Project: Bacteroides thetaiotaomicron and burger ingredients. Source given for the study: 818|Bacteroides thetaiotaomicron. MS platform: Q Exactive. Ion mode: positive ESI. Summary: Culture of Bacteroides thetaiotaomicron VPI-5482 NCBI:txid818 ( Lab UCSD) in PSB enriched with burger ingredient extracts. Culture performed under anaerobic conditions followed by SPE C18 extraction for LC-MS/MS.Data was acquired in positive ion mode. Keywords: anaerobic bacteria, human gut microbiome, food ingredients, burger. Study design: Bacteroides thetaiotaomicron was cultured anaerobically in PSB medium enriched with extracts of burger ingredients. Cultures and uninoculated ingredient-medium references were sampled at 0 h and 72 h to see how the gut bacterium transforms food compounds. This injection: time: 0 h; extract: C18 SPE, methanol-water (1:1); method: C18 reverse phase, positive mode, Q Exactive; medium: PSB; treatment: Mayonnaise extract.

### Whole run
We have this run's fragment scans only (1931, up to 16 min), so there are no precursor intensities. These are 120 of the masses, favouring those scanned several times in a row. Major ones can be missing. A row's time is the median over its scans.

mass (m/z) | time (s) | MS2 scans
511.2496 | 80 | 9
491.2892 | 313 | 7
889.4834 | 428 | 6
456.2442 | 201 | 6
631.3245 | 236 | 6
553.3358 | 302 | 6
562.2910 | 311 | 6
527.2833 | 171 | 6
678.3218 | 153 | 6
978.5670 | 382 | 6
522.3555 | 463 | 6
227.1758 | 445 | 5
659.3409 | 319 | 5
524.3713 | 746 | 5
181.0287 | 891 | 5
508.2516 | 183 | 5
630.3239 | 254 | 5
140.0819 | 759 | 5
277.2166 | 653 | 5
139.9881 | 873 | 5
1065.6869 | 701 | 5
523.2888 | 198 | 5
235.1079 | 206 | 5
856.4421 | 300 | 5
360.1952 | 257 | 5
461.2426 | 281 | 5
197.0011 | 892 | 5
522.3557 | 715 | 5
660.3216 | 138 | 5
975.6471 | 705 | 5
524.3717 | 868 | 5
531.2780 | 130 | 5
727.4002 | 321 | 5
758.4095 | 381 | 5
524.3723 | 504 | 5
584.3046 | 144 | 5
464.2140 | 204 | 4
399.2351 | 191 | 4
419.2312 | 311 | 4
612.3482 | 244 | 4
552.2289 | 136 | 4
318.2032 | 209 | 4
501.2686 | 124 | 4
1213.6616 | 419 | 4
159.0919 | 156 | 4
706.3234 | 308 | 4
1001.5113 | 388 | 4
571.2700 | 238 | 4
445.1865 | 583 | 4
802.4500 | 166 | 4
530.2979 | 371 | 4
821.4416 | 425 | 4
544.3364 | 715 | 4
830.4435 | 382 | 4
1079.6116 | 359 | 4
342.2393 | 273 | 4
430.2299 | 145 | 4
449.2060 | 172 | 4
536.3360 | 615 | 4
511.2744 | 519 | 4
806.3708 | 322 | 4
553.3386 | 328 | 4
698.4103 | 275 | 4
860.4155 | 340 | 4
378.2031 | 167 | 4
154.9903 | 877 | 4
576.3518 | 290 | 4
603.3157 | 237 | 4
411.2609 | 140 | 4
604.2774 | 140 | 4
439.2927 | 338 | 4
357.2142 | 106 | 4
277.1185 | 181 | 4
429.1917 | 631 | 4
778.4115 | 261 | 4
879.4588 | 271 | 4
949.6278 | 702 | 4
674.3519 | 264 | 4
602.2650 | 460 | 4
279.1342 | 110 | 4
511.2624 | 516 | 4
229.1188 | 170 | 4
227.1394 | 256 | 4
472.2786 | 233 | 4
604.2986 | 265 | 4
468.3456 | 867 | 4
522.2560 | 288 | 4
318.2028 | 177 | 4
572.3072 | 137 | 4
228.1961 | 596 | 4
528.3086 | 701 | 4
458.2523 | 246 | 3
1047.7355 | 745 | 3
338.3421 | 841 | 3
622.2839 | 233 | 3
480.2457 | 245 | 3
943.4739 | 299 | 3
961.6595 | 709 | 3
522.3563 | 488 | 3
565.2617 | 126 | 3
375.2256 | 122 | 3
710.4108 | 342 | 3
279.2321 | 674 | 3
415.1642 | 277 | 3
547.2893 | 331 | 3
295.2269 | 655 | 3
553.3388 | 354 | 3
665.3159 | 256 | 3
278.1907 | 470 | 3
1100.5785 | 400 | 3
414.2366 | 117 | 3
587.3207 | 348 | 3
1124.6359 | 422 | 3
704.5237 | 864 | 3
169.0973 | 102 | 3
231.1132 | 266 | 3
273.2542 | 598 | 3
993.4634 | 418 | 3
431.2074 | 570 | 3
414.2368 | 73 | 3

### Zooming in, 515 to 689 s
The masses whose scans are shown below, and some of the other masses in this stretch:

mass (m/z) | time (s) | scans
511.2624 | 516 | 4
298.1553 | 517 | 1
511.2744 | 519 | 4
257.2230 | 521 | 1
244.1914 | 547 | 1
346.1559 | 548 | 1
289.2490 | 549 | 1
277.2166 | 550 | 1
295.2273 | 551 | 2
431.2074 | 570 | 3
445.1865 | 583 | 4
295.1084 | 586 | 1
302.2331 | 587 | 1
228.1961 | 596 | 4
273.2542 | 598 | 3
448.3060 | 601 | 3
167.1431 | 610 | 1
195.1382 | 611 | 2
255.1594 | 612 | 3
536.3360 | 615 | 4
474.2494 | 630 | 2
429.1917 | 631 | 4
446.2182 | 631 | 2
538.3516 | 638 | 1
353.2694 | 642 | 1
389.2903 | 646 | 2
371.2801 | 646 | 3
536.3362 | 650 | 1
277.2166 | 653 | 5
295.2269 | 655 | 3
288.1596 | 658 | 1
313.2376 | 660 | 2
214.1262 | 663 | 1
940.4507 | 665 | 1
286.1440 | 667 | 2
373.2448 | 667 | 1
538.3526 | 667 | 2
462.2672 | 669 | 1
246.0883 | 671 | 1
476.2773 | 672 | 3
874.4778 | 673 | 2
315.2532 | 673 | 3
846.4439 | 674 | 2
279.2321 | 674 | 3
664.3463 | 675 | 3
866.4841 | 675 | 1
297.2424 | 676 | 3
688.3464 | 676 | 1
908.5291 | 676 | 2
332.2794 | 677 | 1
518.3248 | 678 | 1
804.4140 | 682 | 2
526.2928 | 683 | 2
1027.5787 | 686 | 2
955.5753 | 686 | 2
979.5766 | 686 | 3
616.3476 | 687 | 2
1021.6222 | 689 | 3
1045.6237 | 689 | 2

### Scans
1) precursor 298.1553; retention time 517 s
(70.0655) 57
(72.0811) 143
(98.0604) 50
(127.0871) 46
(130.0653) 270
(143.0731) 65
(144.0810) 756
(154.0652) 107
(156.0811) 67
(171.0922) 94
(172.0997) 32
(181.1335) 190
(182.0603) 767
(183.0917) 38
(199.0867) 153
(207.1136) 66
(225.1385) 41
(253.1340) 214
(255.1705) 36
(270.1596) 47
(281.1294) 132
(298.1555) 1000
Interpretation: Likely formula C17H19N3O2 ([M+H]+, ion C17H20N3O2+). (p = 0.97).
Peak assignments:
  70.0655 = C4H8N+
  72.0811 = C4H10N+
  98.0604 = C5H8NO+
  127.0871 = C6H11N2O+
  130.0653 = C9H8N+
  144.0810 = C10H10N+
  154.0652 = C11H8N+
  156.0811 = C11H10N+
  171.0922 = C11H11N2+
  182.0603 = C12H8NO+
  183.0917 = C12H11N2+
  199.0867 = C12H11N2O+ loss of C5H9NO
  207.1136 = C11H15N2O2+ loss of C6H5N
  225.1385 = C15H17N2+ loss of C2H3NO2
  253.1340 = C16H17N2O+ loss of CH3NO
  270.1596 = C16H20N3O+ loss of CO
  281.1294 = C17H17N2O2+ loss of NH3
  298.1555 = C17H20N3O2+ (precursor)
Chance of each structure for C17H19N3O2 [M+H]+:
  CC(C)C1NC(=O)C2Cc3c([nH]c4ccccc34)CN2C1=O (0.38)
  CCCN1CC(=O)N2Cc3[nH]c4ccccc4c3CC2C1=O (0.18)
  something else (0.44)

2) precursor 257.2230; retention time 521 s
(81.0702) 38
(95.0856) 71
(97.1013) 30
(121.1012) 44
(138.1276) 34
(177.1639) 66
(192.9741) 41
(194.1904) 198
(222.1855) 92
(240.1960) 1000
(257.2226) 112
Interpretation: Likely formula C14H28N2O2 ([M+H]+, ion C14H29N2O2+). (p = 0.80). Likely class: Fatty Acyls.
Peak assignments:
  95.0856 = C7H11+
  121.1012 = C9H13+
  177.1639 = C13H21+
  194.1904 = C13H24N+ loss of CH5NO2
  222.1855 = C14H24NO+ loss of H2O + NH3
  240.1960 = C14H26NO2+ loss of NH3
  257.2226 = C14H29N2O2+ (precursor)
Chance of each structure:
  tetradecanediamide, NC(=O)CCCCCCCCCCCCC(N)=O as [M+H]+ (0.44)
  13-cyanotridecanoic acid, N#CCCCCCCCCCCCCC(=O)O as [M+NH4]+ (0.07)
  something else (0.49)

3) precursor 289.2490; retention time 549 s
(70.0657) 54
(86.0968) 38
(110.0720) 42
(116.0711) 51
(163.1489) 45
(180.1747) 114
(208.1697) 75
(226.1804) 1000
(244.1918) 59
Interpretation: Best ion formula, uncertain: C15H33N2O3+. (p = 0.61).
Peak assignments:
  70.0657 = C4H8N+
  116.0711 = C5H10NO2+
  163.1489 = C12H19+
  180.1747 = C12H22N+
  208.1697 = C13H22NO+
  226.1804 = C13H24NO2+
  244.1918 = C13H26NO3+ loss of C2H7N

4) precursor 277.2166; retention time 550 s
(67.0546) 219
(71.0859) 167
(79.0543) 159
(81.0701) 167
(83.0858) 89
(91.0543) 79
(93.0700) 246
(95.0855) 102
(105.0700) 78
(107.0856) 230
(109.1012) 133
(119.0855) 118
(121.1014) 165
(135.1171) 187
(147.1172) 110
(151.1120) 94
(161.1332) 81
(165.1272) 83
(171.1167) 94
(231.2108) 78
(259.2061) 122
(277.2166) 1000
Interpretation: Lipid FA 18:4 (C18H28O2, [M+H]+), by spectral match. (fatty acid).
Peak assignments:
  67.0546 = C5H7+
  71.0859 = C5H11+
  79.0543 = C6H7+
  81.0701 = C6H9+
  83.0858 = C6H11+
  91.0543 = C7H7+
  93.0700 = C7H9+
  95.0855 = C7H11+
  105.0700 = C8H9+
  107.0856 = C8H11+
  109.1012 = C8H13+
  119.0855 = C9H11+
  121.1014 = C9H13+
  135.1171 = C10H15+
  147.1172 = C11H15+
  151.1120 = C10H15O+
  161.1332 = C12H17+
  165.1272 = C11H17O+
  259.2061 = C18H27O+ loss of H2O
  277.2166 = C18H29O2+ (precursor)

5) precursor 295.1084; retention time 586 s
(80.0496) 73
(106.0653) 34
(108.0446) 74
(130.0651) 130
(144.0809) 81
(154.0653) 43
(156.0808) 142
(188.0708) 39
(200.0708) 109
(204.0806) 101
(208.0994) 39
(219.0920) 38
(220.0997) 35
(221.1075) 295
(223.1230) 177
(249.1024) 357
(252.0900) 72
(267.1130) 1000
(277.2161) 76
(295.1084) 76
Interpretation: Likely formula C17H14N2O3 ([M+H]+, ion C17H15N2O3+). (p = 0.96).
Peak assignments:
  80.0496 = C5H6N+
  108.0446 = C6H6NO+
  130.0651 = C9H8N+
  144.0809 = C10H10N+
  154.0653 = C11H8N+
  156.0808 = C11H10N+
  200.0708 = C12H10NO2+ loss of C5H5NO
  204.0806 = C15H10N+ loss of C2H5NO3
  221.1075 = C15H13N2+ loss of C2H2O3
  223.1230 = C15H15N2+ loss of C2O3
  249.1024 = C16H13N2O+ loss of CH2O2
  267.1130 = C16H15N2O2+ loss of CO
  295.1084 = C17H15N2O3+ (precursor)
Chance of each structure for C17H14N2O3 [M+H]+:
  O=Cc1ccc2n1C(Cc1c[nH]c3ccccc13)C(=O)OC2 (0.19)
  O=Cc1ccc2n1C(C(=O)O)Cc1c([nH]c3ccccc13)C2 (in silico) (0.04)
  something else (0.77)

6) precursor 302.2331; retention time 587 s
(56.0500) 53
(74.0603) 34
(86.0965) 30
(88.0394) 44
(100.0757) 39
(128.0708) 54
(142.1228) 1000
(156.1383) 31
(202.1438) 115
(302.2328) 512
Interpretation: Likely formula C16H31NO4 ([M+H]+, ion C16H32NO4+). (p = 0.71).
Peak assignments:
  56.0500 = C3H6N+
  88.0394 = C3H6NO2+
  128.0708 = C6H10NO2+
  142.1228 = C8H16NO+
  202.1438 = C10H20NO3+
  302.2328 = C16H32NO4+ (precursor)

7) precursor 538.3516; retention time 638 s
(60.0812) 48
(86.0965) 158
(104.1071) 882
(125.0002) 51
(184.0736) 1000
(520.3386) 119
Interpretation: Lipid LPC 18:1;O (C26H52NO8P, [M+H]+); chains and positions are not fixed. (p = 0.91).
Peak assignments:
  60.0812 = C3H10N+
  86.0965 = C5H12N+
  104.1071 = C5H14NO+
  125.0002 = C2H6O4P+
  184.0736 = C5H15NO4P+
  520.3386 = C26H51NO7P+ loss of H2O

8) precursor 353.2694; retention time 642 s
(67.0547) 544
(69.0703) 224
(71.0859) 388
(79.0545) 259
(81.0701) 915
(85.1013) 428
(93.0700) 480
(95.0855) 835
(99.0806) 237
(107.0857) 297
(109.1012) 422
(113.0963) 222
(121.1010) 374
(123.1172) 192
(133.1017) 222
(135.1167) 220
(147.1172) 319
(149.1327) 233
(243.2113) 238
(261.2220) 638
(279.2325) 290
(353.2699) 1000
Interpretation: The ion is C21H37O4+. (p = 1.00). Likely class: Fatty Acyls.
Peak assignments:
  67.0547 = C5H7+
  69.0703 = C5H9+
  71.0859 = C5H11+
  79.0545 = C6H7+
  81.0701 = C6H9+
  85.1013 = C6H13+
  93.0700 = C7H9+
  95.0855 = C7H11+
  99.0806 = C6H11O+
  107.0857 = C8H11+
  109.1012 = C8H13+
  113.0963 = C7H13O+
  121.1010 = C9H13+
  123.1172 = C9H15+
  133.1017 = C10H13+
  135.1167 = C10H15+
  147.1172 = C11H15+
  149.1327 = C11H17+
  243.2113 = C18H27+
  261.2220 = C18H29O+ loss of C3H8O3
  279.2325 = C18H31O2+ loss of C3H6O2
  353.2699 = C21H37O4+ (precursor)

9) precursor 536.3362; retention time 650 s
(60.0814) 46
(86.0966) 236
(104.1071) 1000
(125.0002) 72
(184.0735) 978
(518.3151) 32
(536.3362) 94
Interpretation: Tentatively the lipid LPC 18:2;O (C26H50NO8P, [M+H]+). (p = 0.95).
Peak assignments:
  60.0814 = C3H10N+
  86.0966 = C5H12N+
  104.1071 = C5H14NO+
  125.0002 = C2H6O4P+
  184.0735 = C5H15NO4P+
  536.3362 = C26H51NO8P+ (precursor)

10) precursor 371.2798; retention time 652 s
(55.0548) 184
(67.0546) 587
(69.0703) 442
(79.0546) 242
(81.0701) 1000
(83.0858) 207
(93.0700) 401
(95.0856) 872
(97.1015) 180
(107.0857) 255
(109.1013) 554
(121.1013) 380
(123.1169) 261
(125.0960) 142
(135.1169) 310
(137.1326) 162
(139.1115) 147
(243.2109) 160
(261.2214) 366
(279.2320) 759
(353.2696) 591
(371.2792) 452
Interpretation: Precursor loses H2O to 353.2696. Small ions: 137.1326 C10H17+, 135.1169 C10H15+, 125.0960 C8H13O+, 123.1169 C9H15+, 121.1013 C9H13+, 109.1013 C8H13+, 107.0857 C8H11+, 97.1015 C7H13+, 95.0856 C7H11+, 93.0700 C7H9+, 83.0858 C6H11+, 81.0701 C6H9+, 79.0546 C6H7+, 69.0703 C5H9+, 67.0546 C5H7+, 55.0548 C4H7+.

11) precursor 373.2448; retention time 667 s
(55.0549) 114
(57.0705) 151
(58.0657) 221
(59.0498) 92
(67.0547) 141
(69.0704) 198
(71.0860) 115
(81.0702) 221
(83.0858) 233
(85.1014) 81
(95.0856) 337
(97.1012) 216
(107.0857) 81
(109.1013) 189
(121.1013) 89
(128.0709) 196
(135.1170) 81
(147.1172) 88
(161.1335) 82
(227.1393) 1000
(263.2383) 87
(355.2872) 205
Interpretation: Small ions: 147.1172 C11H15+, 135.1170 C10H15+, 128.0709 C6H10NO2+, 121.1013 C9H13+, 109.1013 C8H13+, 107.0857 C8H11+, 97.1012 C7H13+, 95.0856 C7H11+, 85.1014 C6H13+, 83.0858 C6H11+, 81.0702 C6H9+, 71.0860 C5H11+, 69.0704 C5H9+, 67.0547 C5H7+, 59.0498 C3H7O+, 58.0657 C3H8N+, 57.0705 C4H9+, 55.0549 C4H7+. Ranked ion formulas (unconfirmed): C17H33N4O5+, score 0.28.

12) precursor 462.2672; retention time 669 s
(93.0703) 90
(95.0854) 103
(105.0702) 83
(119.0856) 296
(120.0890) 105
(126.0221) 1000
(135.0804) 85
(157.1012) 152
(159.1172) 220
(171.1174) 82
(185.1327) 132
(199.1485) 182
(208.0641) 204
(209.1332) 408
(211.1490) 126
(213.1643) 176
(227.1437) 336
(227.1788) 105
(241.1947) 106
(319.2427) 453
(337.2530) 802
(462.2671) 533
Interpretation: Best ion formula, uncertain: C26H40NO4S+. (p = 0.64).
Peak assignments:
  93.0703 = C7H9+
  95.0854 = C7H11+
  105.0702 = C8H9+
  119.0856 = C9H11+
  126.0221 = C2H8NO3S+
  135.0804 = C9H11O+
  157.1012 = C12H13+
  159.1172 = C12H15+
  171.1174 = C13H15+
  185.1327 = C14H17+
  199.1485 = C15H19+
  208.0641 = C7H14NO4S+
  209.1332 = C16H17+
  211.1490 = C16H19+
  213.1643 = C16H21+
  227.1437 = C16H19O+
  227.1788 = C17H23+
  241.1947 = C18H25+
  319.2427 = C24H31+
  337.2530 = C24H33O+
  462.2671 = C26H40NO4S+ (precursor)

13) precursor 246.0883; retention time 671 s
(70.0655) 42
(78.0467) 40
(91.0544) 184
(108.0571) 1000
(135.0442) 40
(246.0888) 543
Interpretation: Small ions: 91.0544 C7H7+. Possible markers: 91.0544 (benzyl or tropylium). Ranked ion formulas (unconfirmed): C12H12N3O3+, score 0.46.

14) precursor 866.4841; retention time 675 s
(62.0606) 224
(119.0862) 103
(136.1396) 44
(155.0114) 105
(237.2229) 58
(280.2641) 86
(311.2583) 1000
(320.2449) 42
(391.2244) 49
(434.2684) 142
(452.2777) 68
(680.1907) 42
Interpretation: Small ions: 119.0862 C9H11+, 62.0606 C2H8NO+.

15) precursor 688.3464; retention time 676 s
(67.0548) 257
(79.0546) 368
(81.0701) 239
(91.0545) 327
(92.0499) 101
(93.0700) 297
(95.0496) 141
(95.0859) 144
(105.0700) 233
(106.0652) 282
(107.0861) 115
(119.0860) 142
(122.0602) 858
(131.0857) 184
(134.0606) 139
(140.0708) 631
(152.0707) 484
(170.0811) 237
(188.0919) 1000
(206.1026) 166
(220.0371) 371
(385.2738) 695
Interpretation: Tentatively CCC=CCC=CCC=CCC=CCC=CCC=CCCC(=O)OC(CO)COP(=O)(O)OCCNCC1(O)OCC(O)C(O)C1O or a related isomer (C33H54NO12P, [M+H]+). (p = 0.52).
Peak assignments:
  67.0548 = C5H7+
  79.0546 = C6H7+
  81.0701 = C6H9+
  91.0545 = C7H7+
  92.0499 = C6H6N+
  93.0700 = C7H9+
  95.0496 = C6H7O+
  95.0859 = C7H11+
  105.0700 = C8H9+
  106.0652 = C7H8N+
  107.0861 = C8H11+
  119.0860 = C9H11+
  122.0602 = C7H8NO+
  131.0857 = C10H11+
  134.0606 = C8H8NO+
  140.0708 = C7H10NO2+
  152.0707 = C8H10NO2+
  170.0811 = C8H12NO3+
  188.0919 = C8H14NO4+
  206.1026 = C8H16NO5+
  220.0371 = C7H11NO5P+
  385.2738 = C25H37O3+

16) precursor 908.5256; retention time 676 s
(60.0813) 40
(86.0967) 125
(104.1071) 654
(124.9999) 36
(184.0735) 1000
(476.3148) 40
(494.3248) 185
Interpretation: Small ions: 104.1071 C5H14NO+, 86.0967 C5H12N+. Possible markers: 104.1071 (choline).

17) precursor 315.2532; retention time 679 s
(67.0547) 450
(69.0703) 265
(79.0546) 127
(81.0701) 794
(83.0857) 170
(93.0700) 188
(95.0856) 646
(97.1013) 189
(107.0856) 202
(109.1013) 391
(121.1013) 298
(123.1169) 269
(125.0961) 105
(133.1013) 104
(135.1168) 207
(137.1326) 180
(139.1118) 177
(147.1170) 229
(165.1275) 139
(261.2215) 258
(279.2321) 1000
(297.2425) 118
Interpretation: Likely formula C18H34O4 ([M+H]+, ion C18H35O4+). (p = 0.91). Likely class: Fatty Acyls.
Peak assignments:
  67.0547 = C5H7+
  69.0703 = C5H9+
  79.0546 = C6H7+
  81.0701 = C6H9+
  83.0857 = C6H11+
  93.0700 = C7H9+
  95.0856 = C7H11+
  97.1013 = C7H13+
  107.0856 = C8H11+
  109.1013 = C8H13+
  121.1013 = C9H13+
  123.1169 = C9H15+
  125.0961 = C8H13O+
  133.1013 = C10H13+
  135.1168 = C10H15+
  137.1326 = C10H17+
  139.1118 = C9H15O+
  147.1170 = C11H15+
  165.1275 = C11H17O+
  261.2215 = C18H29O+ loss of 3 H2O
  279.2321 = C18H31O2+ loss of 2 H2O
  297.2425 = C18H33O3+ loss of H2O

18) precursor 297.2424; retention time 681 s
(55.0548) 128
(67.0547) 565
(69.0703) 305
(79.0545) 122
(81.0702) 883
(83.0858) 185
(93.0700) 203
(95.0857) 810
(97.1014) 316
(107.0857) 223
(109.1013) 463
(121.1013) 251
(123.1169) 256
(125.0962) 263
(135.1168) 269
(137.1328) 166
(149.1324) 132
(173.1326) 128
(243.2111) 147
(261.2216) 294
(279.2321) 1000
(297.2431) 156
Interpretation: Appears at about the same time as scan 17, and the two masses fit one molecule, C18H34O4, as [M+H]+ there and [M+H-H2O]+ here. Tentatively the lipid FA 18:1;O2 (C18H34O4, [M+H-H2O]+). (p = 0.55).
Peak assignments:
  55.0548 = C4H7+
  67.0547 = C5H7+
  69.0703 = C5H9+
  79.0545 = C6H7+
  81.0702 = C6H9+
  83.0858 = C6H11+
  93.0700 = C7H9+
  95.0857 = C7H11+
  97.1014 = C7H13+
  107.0857 = C8H11+
  109.1013 = C8H13+
  121.1013 = C9H13+
  123.1169 = C9H15+
  125.0962 = C8H13O+
  135.1168 = C10H15+
  137.1328 = C10H17+
  149.1324 = C11H17+
  243.2111 = C18H27+ loss of 3 H2O
  261.2216 = C18H29O+ loss of 2 H2O
  279.2321 = C18H31O2+ loss of H2O
  297.2431 = C18H33O3+ (precursor)

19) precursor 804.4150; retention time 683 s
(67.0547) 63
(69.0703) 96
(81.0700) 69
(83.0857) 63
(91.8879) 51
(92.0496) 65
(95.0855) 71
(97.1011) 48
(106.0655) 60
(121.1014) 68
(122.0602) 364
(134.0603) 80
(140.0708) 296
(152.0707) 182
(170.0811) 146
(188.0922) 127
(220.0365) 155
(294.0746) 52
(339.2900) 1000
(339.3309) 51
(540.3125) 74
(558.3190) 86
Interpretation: Small ions: 152.0707 C8H10NO2+, 140.0708 C7H10NO2+, 122.0602 C7H8NO+, 121.1014 C9H13+, 106.0655 C7H8N+, 95.0855 C7H11+, 92.0496 C6H6N+, 83.0857 C6H11+, 81.0700 C6H9+, 69.0703 C5H9+, 67.0547 C5H7+.

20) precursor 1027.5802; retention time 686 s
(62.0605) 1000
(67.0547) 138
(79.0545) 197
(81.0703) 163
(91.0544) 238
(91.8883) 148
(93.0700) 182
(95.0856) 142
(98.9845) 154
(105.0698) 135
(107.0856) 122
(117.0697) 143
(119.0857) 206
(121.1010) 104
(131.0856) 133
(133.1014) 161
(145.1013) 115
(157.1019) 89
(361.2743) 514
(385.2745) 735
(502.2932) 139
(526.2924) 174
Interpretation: Small ions: 157.1019 C12H13+, 145.1013 C11H13+, 133.1014 C10H13+, 131.0856 C10H11+, 121.1010 C9H13+, 119.0857 C9H11+, 117.0697 C9H9+, 107.0856 C8H11+, 105.0698 C8H9+, 95.0856 C7H11+, 93.0700 C7H9+, 91.0544 C7H7+, 81.0703 C6H9+, 79.0545 C6H7+, 67.0547 C5H7+, 62.0605 C2H8NO+. Possible markers: 91.0544 (benzyl or tropylium).

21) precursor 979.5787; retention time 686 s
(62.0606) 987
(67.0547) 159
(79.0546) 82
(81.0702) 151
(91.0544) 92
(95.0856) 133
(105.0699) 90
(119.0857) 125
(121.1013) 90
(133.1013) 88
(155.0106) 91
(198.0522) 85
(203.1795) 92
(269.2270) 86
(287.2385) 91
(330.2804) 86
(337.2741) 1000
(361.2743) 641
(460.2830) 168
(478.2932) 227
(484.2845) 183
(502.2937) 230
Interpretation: Small ions: 133.1013 C10H13+, 121.1013 C9H13+, 119.0857 C9H11+, 105.0699 C8H9+, 95.0856 C7H11+, 91.0544 C7H7+, 81.0702 C6H9+, 79.0546 C6H7+, 67.0547 C5H7+, 62.0606 C2H8NO+.

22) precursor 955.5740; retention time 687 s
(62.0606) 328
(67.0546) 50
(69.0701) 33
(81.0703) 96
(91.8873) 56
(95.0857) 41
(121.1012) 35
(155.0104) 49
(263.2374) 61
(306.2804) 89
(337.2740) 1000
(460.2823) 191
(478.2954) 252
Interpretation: Best ion formula, uncertain: C46H89N2O14P2+. (p = 0.83). Likely class: Glycerophospholipids.
Peak assignments:
  62.0606 = C2H8NO+
  67.0546 = C5H7+
  81.0703 = C6H9+
  95.0857 = C7H11+
  155.0104 = C3H8O5P+
  263.2374 = C18H31O+
  306.2804 = C20H36NO+
  337.2740 = C21H37O3+
  460.2823 = C23H43NO6P+

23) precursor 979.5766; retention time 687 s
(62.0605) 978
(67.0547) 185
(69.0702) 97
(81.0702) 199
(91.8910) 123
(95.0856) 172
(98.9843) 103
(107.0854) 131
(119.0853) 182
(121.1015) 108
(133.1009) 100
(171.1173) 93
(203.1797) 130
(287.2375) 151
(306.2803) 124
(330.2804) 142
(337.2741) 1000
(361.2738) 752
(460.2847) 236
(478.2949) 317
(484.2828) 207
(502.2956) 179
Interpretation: Small ions: 171.1173 C13H15+, 133.1009 C10H13+, 121.1015 C9H13+, 119.0853 C9H11+, 107.0854 C8H11+, 95.0856 C7H11+, 81.0702 C6H9+, 69.0702 C5H9+, 67.0547 C5H7+, 62.0605 C2H8NO+.

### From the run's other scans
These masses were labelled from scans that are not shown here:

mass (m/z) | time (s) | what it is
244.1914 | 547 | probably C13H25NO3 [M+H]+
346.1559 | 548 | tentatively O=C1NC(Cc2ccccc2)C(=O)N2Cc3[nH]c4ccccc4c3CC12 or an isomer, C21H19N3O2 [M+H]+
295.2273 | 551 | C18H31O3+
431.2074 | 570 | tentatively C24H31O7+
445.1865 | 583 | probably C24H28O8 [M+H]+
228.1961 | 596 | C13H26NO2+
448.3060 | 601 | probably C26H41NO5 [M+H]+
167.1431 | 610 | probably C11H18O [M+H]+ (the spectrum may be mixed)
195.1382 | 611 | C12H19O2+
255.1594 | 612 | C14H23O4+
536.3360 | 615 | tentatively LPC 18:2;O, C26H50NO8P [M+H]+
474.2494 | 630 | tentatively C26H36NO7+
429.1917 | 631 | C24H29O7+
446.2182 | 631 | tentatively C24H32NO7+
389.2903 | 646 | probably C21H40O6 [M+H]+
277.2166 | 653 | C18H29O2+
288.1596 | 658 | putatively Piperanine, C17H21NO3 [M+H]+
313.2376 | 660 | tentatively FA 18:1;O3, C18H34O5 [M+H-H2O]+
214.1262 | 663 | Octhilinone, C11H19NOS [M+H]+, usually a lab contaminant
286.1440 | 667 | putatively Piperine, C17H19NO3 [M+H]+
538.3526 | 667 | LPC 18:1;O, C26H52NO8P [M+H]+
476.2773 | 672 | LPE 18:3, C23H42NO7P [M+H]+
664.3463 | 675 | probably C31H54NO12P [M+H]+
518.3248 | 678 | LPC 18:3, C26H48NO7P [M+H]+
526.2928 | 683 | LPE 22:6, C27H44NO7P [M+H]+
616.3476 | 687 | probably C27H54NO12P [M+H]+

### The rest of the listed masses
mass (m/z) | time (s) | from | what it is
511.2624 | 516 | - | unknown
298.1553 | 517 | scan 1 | probably C17H19N3O2 [M+H]+
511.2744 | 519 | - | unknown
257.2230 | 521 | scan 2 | probably C14H28N2O2 [M+H]+
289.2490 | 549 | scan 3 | tentatively C15H33N2O3+
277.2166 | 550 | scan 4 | putatively FA 18:4, C18H28O2 [M+H]+
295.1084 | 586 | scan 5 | probably C17H14N2O3 [M+H]+
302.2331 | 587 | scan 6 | probably C16H31NO4 [M+H]+
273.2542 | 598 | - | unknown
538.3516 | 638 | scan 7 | LPC 18:1;O, C26H52NO8P [M+H]+
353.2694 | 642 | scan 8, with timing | probably [M+H-2H2O]+ of the molecule that gives 389.2903 (C21H40O6)
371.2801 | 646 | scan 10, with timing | probably [M+H-H2O]+ of the molecule that gives 389.2903 (C21H40O6)
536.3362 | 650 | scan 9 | tentatively LPC 18:2;O, C26H50NO8P [M+H]+
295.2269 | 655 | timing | probably [M+H-2H2O]+ of the molecule that gives 313.2376 (tentatively FA 18:1;O3)
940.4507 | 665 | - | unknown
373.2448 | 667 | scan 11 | unknown
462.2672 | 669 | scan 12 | tentatively C26H40NO4S+
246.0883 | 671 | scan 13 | unknown
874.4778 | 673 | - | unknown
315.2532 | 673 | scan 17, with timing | probably [M+H]+ of the molecule that gives 297.2424 (tentatively FA 18:1;O2)
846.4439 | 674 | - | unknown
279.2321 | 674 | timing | probably [M+H-2H2O]+ of the molecule that gives 297.2424 (tentatively FA 18:1;O2)
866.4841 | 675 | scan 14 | unknown
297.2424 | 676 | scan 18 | tentatively FA 18:1;O2, C18H34O4 [M+H-H2O]+
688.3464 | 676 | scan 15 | tentatively CCC=CCC=CCC=CCC=CCC=CCC=CCCC(=O)OC(CO)COP(=O)(O)OCCNCC1(O)OCC(O)C(O)C1O or an isomer, C33H54NO12P [M+H]+
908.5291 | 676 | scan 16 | unknown
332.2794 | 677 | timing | probably [M+NH4]+ of the molecule that gives 297.2424 (tentatively FA 18:1;O2)
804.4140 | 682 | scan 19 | unknown
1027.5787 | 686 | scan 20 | unknown
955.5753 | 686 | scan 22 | tentatively C46H89N2O14P2+
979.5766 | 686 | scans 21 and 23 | unknown
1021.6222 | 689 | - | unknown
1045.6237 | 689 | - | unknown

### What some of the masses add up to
- At 646 s, 3 masses probably come from one molecule, C21H40O6: 389.2903 [M+H]+, 371.2801 [M+H-H2O]+ and 353.2694 [M+H-2H2O]+.
- At 660 s, 2 masses probably come from one molecule, tentatively FA 18:1;O3 (C18H34O5): 313.2376 [M+H-H2O]+ and 295.2269 [M+H-2H2O]+.
- At 676 s, 4 masses probably come from one molecule, tentatively FA 18:1;O2 (C18H34O4): 297.2424 [M+H-H2O]+, 315.2532 [M+H]+, 332.2794 [M+NH4]+ and 279.2321 [M+H-2H2O]+.